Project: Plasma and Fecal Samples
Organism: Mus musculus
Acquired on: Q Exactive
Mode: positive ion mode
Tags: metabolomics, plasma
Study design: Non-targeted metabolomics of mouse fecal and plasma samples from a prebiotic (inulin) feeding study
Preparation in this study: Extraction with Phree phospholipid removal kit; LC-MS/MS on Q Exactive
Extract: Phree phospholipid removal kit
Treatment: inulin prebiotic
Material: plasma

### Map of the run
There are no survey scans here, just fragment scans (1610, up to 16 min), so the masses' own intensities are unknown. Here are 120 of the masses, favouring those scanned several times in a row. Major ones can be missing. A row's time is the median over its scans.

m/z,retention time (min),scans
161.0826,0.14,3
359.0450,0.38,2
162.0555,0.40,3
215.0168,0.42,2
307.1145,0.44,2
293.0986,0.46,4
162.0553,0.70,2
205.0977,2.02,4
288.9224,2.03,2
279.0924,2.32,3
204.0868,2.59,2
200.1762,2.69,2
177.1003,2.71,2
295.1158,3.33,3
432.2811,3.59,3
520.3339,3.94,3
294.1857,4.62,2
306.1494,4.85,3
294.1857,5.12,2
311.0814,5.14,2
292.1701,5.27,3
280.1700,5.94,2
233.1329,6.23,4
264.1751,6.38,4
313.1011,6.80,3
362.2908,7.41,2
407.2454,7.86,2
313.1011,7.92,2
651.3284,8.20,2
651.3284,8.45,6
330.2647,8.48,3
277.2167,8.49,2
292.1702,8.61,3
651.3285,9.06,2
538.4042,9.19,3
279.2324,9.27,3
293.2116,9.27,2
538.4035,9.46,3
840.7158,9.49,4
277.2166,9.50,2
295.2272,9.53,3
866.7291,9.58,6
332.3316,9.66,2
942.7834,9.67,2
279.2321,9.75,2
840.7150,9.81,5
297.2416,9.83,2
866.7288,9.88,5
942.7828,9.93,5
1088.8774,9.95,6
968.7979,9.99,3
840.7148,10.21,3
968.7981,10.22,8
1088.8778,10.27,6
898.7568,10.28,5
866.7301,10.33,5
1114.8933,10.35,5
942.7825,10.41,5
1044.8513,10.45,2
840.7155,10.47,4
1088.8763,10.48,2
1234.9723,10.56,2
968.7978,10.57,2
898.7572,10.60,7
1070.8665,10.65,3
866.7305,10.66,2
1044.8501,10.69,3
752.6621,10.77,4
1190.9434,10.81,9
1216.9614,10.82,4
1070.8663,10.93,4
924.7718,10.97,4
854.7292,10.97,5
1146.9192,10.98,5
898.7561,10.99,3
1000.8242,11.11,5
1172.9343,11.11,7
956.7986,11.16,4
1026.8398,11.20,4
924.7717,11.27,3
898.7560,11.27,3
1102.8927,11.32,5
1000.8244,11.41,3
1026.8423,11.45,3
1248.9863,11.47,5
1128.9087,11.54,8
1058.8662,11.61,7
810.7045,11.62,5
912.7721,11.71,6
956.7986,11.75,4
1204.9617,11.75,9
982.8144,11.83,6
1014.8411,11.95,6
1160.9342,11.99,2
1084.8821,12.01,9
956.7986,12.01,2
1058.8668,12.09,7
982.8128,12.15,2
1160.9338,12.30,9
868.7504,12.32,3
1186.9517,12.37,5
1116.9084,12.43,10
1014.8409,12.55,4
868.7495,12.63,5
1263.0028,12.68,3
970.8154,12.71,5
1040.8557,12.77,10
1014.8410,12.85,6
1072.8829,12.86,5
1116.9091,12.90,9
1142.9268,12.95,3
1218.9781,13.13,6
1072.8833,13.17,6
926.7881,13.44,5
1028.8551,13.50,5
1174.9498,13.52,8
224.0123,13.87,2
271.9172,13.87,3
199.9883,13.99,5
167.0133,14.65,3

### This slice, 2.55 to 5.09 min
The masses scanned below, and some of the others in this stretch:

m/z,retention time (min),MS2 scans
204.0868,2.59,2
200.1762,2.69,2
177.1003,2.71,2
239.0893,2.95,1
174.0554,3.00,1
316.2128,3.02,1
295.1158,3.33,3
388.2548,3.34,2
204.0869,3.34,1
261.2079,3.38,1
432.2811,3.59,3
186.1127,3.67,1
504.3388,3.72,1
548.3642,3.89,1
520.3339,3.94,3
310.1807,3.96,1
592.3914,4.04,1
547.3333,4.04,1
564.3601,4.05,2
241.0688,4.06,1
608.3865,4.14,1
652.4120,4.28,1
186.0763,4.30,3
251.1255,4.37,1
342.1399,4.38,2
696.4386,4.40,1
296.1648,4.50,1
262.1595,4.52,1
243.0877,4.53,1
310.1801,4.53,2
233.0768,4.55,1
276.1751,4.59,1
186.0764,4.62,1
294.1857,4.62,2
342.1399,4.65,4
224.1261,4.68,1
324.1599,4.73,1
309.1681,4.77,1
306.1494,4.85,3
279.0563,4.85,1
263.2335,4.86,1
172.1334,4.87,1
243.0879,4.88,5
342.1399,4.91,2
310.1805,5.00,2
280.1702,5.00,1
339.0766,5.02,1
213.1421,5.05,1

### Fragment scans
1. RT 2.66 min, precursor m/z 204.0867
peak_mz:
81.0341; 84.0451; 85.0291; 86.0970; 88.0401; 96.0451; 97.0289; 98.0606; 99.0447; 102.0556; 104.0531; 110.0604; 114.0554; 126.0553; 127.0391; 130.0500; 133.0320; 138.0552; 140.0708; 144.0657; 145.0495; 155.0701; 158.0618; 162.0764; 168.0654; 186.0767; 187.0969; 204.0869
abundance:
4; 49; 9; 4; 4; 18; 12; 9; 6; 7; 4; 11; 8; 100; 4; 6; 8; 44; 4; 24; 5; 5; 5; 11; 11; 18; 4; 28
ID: Tentatively N-acetylglucosamine, CC(=O)NC1C(O)OC(CO)C(O)C1O or a related isomer (C8H15NO6, [M+H-H2O]+). Likely class: Organooxygen compounds.
Assigned peaks: 204.0869 C8H14NO5+ precursor; 186.0767 C8H12NO4+; 168.0654 C8H10NO3+; 162.0764 C6H12NO4+; 145.0495 C6H9O4+; 144.0657 C6H10NO3+; 138.0552 C7H8NO2+; 130.0500 C5H8NO3+; 126.0553 C6H8NO2+; 114.0554 C5H8NO2+; 110.0604 C6H8NO+; 102.0556 C4H8NO2+; 99.0447 C5H7O2+; 98.0606 C5H8NO+; 97.0289 C5H5O2+; 96.0451 C5H6NO+; 88.0401 C3H6NO2+; 85.0291 C4H5O2+; 84.0451 C4H6NO+

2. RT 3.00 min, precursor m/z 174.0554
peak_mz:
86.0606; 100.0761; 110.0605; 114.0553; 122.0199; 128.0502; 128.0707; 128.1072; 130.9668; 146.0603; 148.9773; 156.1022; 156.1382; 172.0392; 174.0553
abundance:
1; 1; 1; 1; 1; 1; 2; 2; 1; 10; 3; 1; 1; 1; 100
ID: Likely formula C10H7NO2 ([M+H]+, ion C10H8NO2+).

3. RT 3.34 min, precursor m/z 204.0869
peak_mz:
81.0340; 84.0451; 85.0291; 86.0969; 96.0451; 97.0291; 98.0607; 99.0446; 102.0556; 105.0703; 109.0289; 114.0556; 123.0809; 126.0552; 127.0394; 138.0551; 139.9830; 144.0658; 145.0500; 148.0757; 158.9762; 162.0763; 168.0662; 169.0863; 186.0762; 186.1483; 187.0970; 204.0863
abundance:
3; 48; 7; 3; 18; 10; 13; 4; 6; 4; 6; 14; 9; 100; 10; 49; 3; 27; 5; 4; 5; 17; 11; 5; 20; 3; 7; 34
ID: Likely N-acetylglucosamine, CC(=O)NC1C(O)OC(CO)C(O)C1O or a close isomer (C8H15NO6, [M+H-H2O]+). Likely class: Organooxygen compounds.
Candidates for C8H15NO6 [M+H-H2O]+, with the chance of each: 22% N-acetylglucosamine, CC(=O)NC1C(O)OC(CO)C(O)C1O; 5% N-Acetyl-D-Mannosamine, CC(=O)NC(C=O)C(O)C(O)C(O)CO; 73% something else
Assigned peaks: 204.0863 C8H14NO5+ precursor; 186.0762 C8H12NO4+; 168.0662 C8H10NO3+; 162.0763 C6H12NO4+; 145.0500 C6H9O4+; 144.0658 C6H10NO3+; 138.0551 C7H8NO2+; 127.0394 C6H7O3+; 126.0552 C6H8NO2+; 114.0556 C5H8NO2+; 109.0289 C6H5O2+; 102.0556 C4H8NO2+; 98.0607 C5H8NO+; 97.0291 C5H5O2+; 96.0451 C5H6NO+; 85.0291 C4H5O2+; 84.0451 C4H6NO+

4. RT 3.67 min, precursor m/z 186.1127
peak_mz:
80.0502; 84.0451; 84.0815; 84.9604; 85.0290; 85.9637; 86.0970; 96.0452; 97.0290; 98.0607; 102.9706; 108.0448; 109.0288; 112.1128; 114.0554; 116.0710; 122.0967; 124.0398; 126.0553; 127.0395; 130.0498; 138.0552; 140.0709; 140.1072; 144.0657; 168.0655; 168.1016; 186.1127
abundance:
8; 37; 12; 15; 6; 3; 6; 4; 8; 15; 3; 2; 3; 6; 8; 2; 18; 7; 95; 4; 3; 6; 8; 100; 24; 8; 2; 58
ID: The ion is C9H16NO3+.
Assigned peaks: 186.1127 C9H16NO3+ precursor; 144.0657 C6H10NO3+; 140.1072 C8H14NO+; 140.0709 C7H10NO2+; 138.0552 C7H8NO2+; 127.0395 C6H7O3+; 126.0553 C6H8NO2+; 124.0398 C6H6NO2+; 122.0967 C8H12N+; 114.0554 C5H8NO2+; 112.1128 C7H14N+; 98.0607 C5H8NO+; 97.0290 C5H5O2+; 96.0452 C5H6NO+; 86.0970 C5H12N+; 85.0290 C4H5O2+; 84.0815 C5H10N+; 84.0451 C4H6NO+; 80.0502 C5H6N+

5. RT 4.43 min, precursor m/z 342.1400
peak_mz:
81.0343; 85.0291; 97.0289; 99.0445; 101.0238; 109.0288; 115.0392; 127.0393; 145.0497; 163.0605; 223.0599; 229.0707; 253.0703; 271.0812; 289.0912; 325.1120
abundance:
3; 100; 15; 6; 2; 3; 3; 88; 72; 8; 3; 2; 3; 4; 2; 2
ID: Likely formula C12H20O10 ([M+NH4]+, ion C12H24NO10+).
Candidates for C12H20O10 [M+NH4]+, with the chance of each: 11% bis-fructose 2',1:2,1'-dianhydride, OCC1OC2(COC3(CO2)OC(CO)C(O)C3O)C(O)C1O; 10% OCC1OC(O)C(O)C(O)C1OC1OC2COC(C2O)C1O; 10% OCC1OC2OCC3(OCC(O)C(O)C3O)OC2C(O)C1O; 10% OCC1OC2OC3C(OC(CO)C(O)C3O)OC2C(O)C1O; 9% OCC1OC2OCC3(OC(CO)C(O)C3O)OC2C(O)C1O; 50% something else
Assigned peaks: 163.0605 C6H11O5+; 145.0497 C6H9O4+; 127.0393 C6H7O3+; 99.0445 C5H7O2+; 97.0289 C5H5O2+; 85.0291 C4H5O2+

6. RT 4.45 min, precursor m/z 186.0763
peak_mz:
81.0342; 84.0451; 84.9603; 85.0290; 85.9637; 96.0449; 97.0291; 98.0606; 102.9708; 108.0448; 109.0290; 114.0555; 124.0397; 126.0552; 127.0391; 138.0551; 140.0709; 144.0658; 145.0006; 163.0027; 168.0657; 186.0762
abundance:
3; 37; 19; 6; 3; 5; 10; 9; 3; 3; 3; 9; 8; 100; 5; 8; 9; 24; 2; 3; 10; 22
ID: The ion is C8H12NO4+.
Candidates, with the chance of each: 6% CC(=O)NC1C2OCC(O2)C(O)C1O as [M+H-H2O]+; 5% N-acetylglucosamine, CC(=O)NC1C(O)OC(CO)C(O)C1O as [M+H-2H2O]+; 3% CC(=O)NC1=CC(O)C(CO)OC1O as [M+H-H2O]+; 86% something else
Assigned peaks: 186.0762 C8H12NO4+ precursor; 168.0657 C8H10NO3+; 144.0658 C6H10NO3+; 140.0709 C7H10NO2+; 138.0551 C7H8NO2+; 127.0391 C6H7O3+; 126.0552 C6H8NO2+; 124.0397 C6H6NO2+; 114.0555 C5H8NO2+; 98.0606 C5H8NO+; 97.0291 C5H5O2+; 96.0449 C5H6NO+; 85.0290 C4H5O2+; 84.0451 C4H6NO+

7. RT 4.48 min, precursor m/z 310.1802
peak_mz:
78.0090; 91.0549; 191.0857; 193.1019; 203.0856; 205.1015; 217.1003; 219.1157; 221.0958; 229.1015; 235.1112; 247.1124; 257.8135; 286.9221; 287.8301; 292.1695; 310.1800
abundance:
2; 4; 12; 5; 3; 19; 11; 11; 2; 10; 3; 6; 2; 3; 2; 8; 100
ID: The ion is C20H24NO2+.
Assigned peaks: 310.1800 C20H24NO2+ precursor; 292.1695 C20H22NO+; 247.1124 C18H15O+; 229.1015 C18H13+; 221.0958 C16H13O+; 205.1015 C16H13+; 193.1019 C15H13+; 191.0857 C15H11+; 91.0549 C7H7+

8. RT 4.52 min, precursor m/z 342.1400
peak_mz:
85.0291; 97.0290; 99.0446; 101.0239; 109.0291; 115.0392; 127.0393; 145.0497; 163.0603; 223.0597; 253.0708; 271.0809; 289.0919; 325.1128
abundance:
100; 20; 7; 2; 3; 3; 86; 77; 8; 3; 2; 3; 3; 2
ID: Likely formula C12H20O10 ([M+NH4]+, ion C12H24NO10+).
Candidates for C12H20O10 [M+NH4]+, with the chance of each: 11% bis-fructose 2',1:2,1'-dianhydride, OCC1OC2(COC3(CO2)OC(CO)C(O)C3O)C(O)C1O; 10% OCC1OC(O)C(O)C(O)C1OC1OC2COC(C2O)C1O; 10% OCC1OC2OCC3(OCC(O)C(O)C3O)OC2C(O)C1O; 10% OCC1OC2OC3C(OC(CO)C(O)C3O)OC2C(O)C1O; 9% OCC1OC2OCC3(OC(CO)C(O)C3O)OC2C(O)C1O; 50% something else
Assigned peaks: 163.0603 C6H11O5+; 145.0497 C6H9O4+; 127.0393 C6H7O3+; 99.0446 C5H7O2+; 97.0290 C5H5O2+; 85.0291 C4H5O2+

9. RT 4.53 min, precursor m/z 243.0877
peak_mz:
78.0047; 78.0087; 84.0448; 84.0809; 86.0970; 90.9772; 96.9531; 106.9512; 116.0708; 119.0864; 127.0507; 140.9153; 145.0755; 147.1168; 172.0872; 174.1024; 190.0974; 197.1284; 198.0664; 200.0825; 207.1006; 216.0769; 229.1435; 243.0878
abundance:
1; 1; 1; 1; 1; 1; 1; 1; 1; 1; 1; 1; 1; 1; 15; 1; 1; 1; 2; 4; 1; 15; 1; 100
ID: Level 2: lumichrome | C12H10N4O2 | [M+H]+ | c1c(C)c(C)cc2nc3nc(O)nc(O)c3nc12 Isomers are not excluded. Class: Organoheterocyclic compounds / Pteridines and derivatives.
Assigned peaks: 243.0878 C12H11N4O2+ precursor; 216.0769 C11H10N3O2+; 200.0825 C11H10N3O+; 198.0664 C11H8N3O+; 172.0872 C10H10N3+

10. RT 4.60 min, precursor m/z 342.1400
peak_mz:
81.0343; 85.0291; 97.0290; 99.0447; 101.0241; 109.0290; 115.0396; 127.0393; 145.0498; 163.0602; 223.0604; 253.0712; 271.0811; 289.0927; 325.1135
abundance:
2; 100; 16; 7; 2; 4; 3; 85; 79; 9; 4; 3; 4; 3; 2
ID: Likely formula C12H20O10 ([M+NH4]+, ion C12H24NO10+).
Candidates for C12H20O10 [M+NH4]+, with the chance of each: 11% bis-fructose 2',1:2,1'-dianhydride, OCC1OC2(COC3(CO2)OC(CO)C(O)C3O)C(O)C1O; 10% OCC1OC(O)C(O)C(O)C1OC1OC2COC(C2O)C1O; 10% OCC1OC2OCC3(OCC(O)C(O)C3O)OC2C(O)C1O; 10% OCC1OC2OC3C(OC(CO)C(O)C3O)OC2C(O)C1O; 9% OCC1OC2OCC3(OC(CO)C(O)C3O)OC2C(O)C1O; 50% something else
Assigned peaks: 223.0604 C11H11O5+; 163.0602 C6H11O5+; 145.0498 C6H9O4+; 127.0393 C6H7O3+; 99.0447 C5H7O2+; 97.0290 C5H5O2+; 85.0291 C4H5O2+

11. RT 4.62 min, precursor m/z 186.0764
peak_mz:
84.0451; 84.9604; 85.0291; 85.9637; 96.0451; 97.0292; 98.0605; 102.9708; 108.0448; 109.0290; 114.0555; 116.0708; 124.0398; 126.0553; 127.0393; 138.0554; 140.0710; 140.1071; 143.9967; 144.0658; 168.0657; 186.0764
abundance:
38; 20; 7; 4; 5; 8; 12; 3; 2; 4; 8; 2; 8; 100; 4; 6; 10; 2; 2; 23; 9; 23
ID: The ion is C8H12NO4+.
Candidates, with the chance of each: 6% CC(=O)NC1C2OCC(O2)C(O)C1O as [M+H-H2O]+; 5% N-acetylglucosamine, CC(=O)NC1C(O)OC(CO)C(O)C1O as [M+H-2H2O]+; 3% CC(=O)NC1=CC(O)C(CO)OC1O as [M+H-H2O]+; 86% something else
Assigned peaks: 186.0764 C8H12NO4+ precursor; 168.0657 C8H10NO3+; 144.0658 C6H10NO3+; 140.0710 C7H10NO2+; 138.0554 C7H8NO2+; 127.0393 C6H7O3+; 126.0553 C6H8NO2+; 124.0398 C6H6NO2+; 114.0555 C5H8NO2+; 98.0605 C5H8NO+; 97.0292 C5H5O2+; 96.0451 C5H6NO+; 85.0291 C4H5O2+; 84.0451 C4H6NO+

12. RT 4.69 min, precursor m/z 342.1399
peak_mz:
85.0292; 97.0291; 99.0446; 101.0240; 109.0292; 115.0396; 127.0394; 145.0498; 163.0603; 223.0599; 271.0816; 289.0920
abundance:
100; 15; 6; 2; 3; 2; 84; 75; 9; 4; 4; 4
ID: Likely formula C12H20O10 ([M+NH4]+, ion C12H24NO10+).
Candidates for C12H20O10 [M+NH4]+, with the chance of each: 11% bis-fructose 2',1:2,1'-dianhydride, OCC1OC2(COC3(CO2)OC(CO)C(O)C3O)C(O)C1O; 10% OCC1OC(O)C(O)C(O)C1OC1OC2COC(C2O)C1O; 10% OCC1OC2OCC3(OCC(O)C(O)C3O)OC2C(O)C1O; 10% OCC1OC2OC3C(OC(CO)C(O)C3O)OC2C(O)C1O; 9% OCC1OC2OCC3(OC(CO)C(O)C3O)OC2C(O)C1O; 50% something else
Assigned peaks: 271.0816 C12H15O7+; 223.0599 C11H11O5+; 163.0603 C6H11O5+; 145.0498 C6H9O4+; 127.0394 C6H7O3+; 99.0446 C5H7O2+; 97.0291 C5H5O2+; 85.0292 C4H5O2+

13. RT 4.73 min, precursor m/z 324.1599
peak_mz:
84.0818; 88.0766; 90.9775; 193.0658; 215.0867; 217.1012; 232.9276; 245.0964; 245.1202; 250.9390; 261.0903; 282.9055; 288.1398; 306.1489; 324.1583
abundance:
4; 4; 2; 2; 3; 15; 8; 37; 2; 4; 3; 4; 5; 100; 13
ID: Likely formula C20H21NO3 ([M+H]+, ion C20H22NO3+).
Candidates for C20H21NO3 [M+H]+, with the chance of each: 11% CN1CCC(O)(C2(O)c3ccccc3C(=O)c3ccccc32)CC1 (in silico); 3% C[N+](C)([O-])CCC=C1c2ccccc2C(=O)C(O)c2ccccc21 (in silico); 3% CN1CCC(C2(O)c3ccccc3OC(=O)c3ccccc32)CC1 (in silico); 83% something else
Assigned peaks: 324.1583 C20H22NO3+ precursor; 306.1489 C20H20NO2+; 288.1398 C20H18NO+; 245.0964 C18H13O+; 217.1012 C17H13+; 84.0818 C5H10N+

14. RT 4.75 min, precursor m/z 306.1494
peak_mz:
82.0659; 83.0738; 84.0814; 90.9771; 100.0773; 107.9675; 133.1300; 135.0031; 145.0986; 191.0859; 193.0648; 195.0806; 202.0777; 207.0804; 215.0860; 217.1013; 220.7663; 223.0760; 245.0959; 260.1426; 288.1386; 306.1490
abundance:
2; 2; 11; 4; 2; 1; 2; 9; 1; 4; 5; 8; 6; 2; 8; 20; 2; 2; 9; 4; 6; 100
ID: The ion is C20H20NO2+. This ion alone may not settle the call.
Assigned peaks: 306.1490 C20H20NO2+ precursor; 288.1386 C20H18NO+; 245.0959 C18H13O+; 223.0760 C15H11O2+; 217.1013 C17H13+; 215.0860 C17H11+; 207.0804 C15H11O+; 202.0777 C16H10+•; 195.0806 C14H11O+; 193.0648 C14H9O+; 191.0859 C15H11+; 84.0814 C5H10N+; 82.0659 C5H8N+

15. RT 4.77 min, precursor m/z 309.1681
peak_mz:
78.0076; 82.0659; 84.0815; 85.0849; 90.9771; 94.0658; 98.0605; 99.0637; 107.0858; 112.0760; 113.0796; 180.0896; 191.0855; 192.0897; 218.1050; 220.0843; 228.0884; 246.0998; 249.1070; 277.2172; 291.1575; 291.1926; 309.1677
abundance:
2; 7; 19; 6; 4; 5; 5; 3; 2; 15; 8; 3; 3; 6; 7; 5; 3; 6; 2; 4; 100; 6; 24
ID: Neutral losses: H2O to 291.1575. Fragments with one fitting formula: 112.0760 C6H10NO+, 94.0658 C6H8N+, 84.0815 C5H10N+, 82.0659 C5H8N+. Often a marker: 84.0815 (lysine or pipecolate immonium); isomers are possible. No formula scored well. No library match.

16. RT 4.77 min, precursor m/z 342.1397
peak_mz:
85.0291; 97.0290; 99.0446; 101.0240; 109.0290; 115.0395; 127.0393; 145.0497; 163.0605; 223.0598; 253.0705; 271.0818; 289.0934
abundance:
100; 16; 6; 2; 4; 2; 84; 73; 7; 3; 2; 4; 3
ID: Likely formula C12H20O10 ([M+NH4]+, ion C12H24NO10+).
Candidates for C12H20O10 [M+NH4]+, with the chance of each: 11% bis-fructose 2',1:2,1'-dianhydride, OCC1OC2(COC3(CO2)OC(CO)C(O)C3O)C(O)C1O; 10% OCC1OC(O)C(O)C(O)C1OC1OC2COC(C2O)C1O; 10% OCC1OC2OCC3(OCC(O)C(O)C3O)OC2C(O)C1O; 10% OCC1OC2OC3C(OC(CO)C(O)C3O)OC2C(O)C1O; 9% OCC1OC2OCC3(OC(CO)C(O)C3O)OC2C(O)C1O; 50% something else
Assigned peaks: 163.0605 C6H11O5+; 145.0497 C6H9O4+; 127.0393 C6H7O3+; 109.0290 C6H5O2+; 99.0446 C5H7O2+; 97.0290 C5H5O2+; 85.0291 C4H5O2+

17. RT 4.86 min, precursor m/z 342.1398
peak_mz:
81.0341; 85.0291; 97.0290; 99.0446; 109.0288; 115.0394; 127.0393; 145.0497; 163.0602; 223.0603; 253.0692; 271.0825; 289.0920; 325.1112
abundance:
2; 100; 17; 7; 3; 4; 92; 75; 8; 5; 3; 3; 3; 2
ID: Likely formula C12H20O10 ([M+NH4]+, ion C12H24NO10+).
Candidates for C12H20O10 [M+NH4]+, with the chance of each: 11% bis-fructose 2',1:2,1'-dianhydride, OCC1OC2(COC3(CO2)OC(CO)C(O)C3O)C(O)C1O; 10% OCC1OC(O)C(O)C(O)C1OC1OC2COC(C2O)C1O; 10% OCC1OC2OCC3(OCC(O)C(O)C3O)OC2C(O)C1O; 10% OCC1OC2OC3C(OC(CO)C(O)C3O)OC2C(O)C1O; 9% OCC1OC2OCC3(OC(CO)C(O)C3O)OC2C(O)C1O; 50% something else
Assigned peaks: 223.0603 C11H11O5+; 163.0602 C6H11O5+; 145.0497 C6H9O4+; 127.0393 C6H7O3+; 99.0446 C5H7O2+; 97.0290 C5H5O2+; 85.0291 C4H5O2+

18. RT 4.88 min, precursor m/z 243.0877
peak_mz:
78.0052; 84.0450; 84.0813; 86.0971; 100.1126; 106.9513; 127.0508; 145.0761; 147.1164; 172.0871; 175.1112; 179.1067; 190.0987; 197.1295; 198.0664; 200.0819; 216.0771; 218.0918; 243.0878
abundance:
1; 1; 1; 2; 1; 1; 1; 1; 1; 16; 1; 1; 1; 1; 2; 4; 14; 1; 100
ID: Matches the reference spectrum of lumichrome. Formula C12H10N4O2, ion [M+H]+, structure Cc1cc2nc3nc(O)nc(O)c3nc2cc1C. No standard was run, so an isomer is possible. (Organoheterocyclic compounds > Pteridines and derivatives).
Assigned peaks: 243.0878 C12H11N4O2+ precursor; 216.0771 C11H10N3O2+; 200.0819 C11H10N3O+; 198.0664 C11H8N3O+; 172.0871 C10H10N3+

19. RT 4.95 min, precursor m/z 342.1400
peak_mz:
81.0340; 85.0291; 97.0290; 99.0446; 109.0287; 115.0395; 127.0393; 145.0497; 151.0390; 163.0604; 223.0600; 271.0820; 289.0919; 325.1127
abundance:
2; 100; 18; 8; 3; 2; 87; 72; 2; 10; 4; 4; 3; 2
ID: Likely formula C12H20O10 ([M+NH4]+, ion C12H24NO10+).
Candidates for C12H20O10 [M+NH4]+, with the chance of each: 11% bis-fructose 2',1:2,1'-dianhydride, OCC1OC2(COC3(CO2)OC(CO)C(O)C3O)C(O)C1O; 10% OCC1OC(O)C(O)C(O)C1OC1OC2COC(C2O)C1O; 10% OCC1OC2OCC3(OCC(O)C(O)C3O)OC2C(O)C1O; 10% OCC1OC2OC3C(OC(CO)C(O)C3O)OC2C(O)C1O; 9% OCC1OC2OCC3(OC(CO)C(O)C3O)OC2C(O)C1O; 50% something else
Assigned peaks: 271.0820 C12H15O7+; 163.0604 C6H11O5+; 145.0497 C6H9O4+; 127.0393 C6H7O3+; 99.0446 C5H7O2+; 97.0290 C5H5O2+; 85.0291 C4H5O2+

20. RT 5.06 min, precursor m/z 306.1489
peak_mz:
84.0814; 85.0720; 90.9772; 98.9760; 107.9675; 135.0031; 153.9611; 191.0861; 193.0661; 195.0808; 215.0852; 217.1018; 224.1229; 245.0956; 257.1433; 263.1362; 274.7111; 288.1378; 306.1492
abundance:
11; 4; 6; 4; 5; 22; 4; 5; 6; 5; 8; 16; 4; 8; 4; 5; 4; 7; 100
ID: Neutral losses: H2O to 288.1378, C3H9NO2 to 215.0852. Fragments with one fitting formula: 84.0814 C5H10N+. Often a marker: 84.0814 (lysine or pipecolate immonium); isomers are possible. No formula scored well. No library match.

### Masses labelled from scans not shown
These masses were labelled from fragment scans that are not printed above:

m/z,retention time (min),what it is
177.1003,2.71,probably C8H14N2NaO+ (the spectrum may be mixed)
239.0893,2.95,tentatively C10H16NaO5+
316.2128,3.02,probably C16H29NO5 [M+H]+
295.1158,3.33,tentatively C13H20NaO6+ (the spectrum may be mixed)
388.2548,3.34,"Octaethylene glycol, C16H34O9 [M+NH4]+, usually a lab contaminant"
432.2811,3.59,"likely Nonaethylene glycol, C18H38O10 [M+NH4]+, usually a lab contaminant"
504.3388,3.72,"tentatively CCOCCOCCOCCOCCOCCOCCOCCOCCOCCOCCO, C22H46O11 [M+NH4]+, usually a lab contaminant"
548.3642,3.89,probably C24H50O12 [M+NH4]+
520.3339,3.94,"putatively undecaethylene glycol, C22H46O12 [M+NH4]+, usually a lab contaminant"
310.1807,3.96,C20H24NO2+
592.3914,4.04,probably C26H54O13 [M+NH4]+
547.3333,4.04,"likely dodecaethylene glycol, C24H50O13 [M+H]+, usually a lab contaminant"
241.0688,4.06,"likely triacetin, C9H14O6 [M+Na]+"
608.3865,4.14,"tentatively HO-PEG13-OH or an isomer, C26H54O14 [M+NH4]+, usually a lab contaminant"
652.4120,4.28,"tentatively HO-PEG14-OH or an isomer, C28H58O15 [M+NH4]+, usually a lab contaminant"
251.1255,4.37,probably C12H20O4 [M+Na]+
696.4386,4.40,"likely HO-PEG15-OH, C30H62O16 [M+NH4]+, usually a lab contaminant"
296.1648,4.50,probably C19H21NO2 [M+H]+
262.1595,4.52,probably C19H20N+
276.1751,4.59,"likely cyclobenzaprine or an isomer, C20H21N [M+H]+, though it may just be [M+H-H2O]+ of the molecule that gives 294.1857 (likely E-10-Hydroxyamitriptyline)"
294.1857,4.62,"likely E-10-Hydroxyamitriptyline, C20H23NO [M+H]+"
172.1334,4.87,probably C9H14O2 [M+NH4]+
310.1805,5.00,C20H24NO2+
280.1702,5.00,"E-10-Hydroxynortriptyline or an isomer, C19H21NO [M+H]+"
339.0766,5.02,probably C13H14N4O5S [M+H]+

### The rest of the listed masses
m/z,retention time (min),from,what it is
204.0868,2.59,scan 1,"tentatively N-acetylglucosamine or an isomer, C8H15NO6 [M+H-H2O]+"
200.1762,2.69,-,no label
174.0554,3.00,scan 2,probably C10H7NO2 [M+H]+
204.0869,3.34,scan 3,"likely N-acetylglucosamine or an isomer, C8H15NO6 [M+H-H2O]+"
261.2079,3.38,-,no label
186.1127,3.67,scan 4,C9H16NO3+
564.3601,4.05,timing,"probably [M+NH4]+ of the molecule that gives 547.3333 (likely dodecaethylene glycol), usually a lab contaminant"
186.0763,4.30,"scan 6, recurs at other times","C8H12NO4+ (perhaps background, or a peak's tail)"
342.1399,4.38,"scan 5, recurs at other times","probably C12H20O10 [M+NH4]+ (perhaps background, or a peak's tail)"
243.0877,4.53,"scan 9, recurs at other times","putatively lumichrome, C12H10N4O2 [M+H]+ (perhaps background, or a peak's tail)"
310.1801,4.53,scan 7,C20H24NO2+
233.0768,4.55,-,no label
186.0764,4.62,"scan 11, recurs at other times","C8H12NO4+ (perhaps background, or a peak's tail)"
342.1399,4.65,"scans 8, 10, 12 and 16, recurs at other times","probably C12H20O10 [M+NH4]+ (perhaps background, or a peak's tail)"
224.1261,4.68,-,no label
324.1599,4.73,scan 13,probably C20H21NO3 [M+H]+
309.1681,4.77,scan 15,no label
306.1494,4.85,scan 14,probably C20H20NO2+
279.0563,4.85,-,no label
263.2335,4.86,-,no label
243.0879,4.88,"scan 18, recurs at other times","putatively lumichrome, C12H10N4O2 [M+H]+ (perhaps background, or a peak's tail)"
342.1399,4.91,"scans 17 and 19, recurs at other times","probably C12H20O10 [M+NH4]+ (perhaps background, or a peak's tail)"
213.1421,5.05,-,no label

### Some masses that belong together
- At 4.04 min, 2 masses probably come from one molecule, likely dodecaethylene glycol (C24H50O13), usually a lab contaminant: 547.3333 [M+H]+ and 564.3601 [M+NH4]+.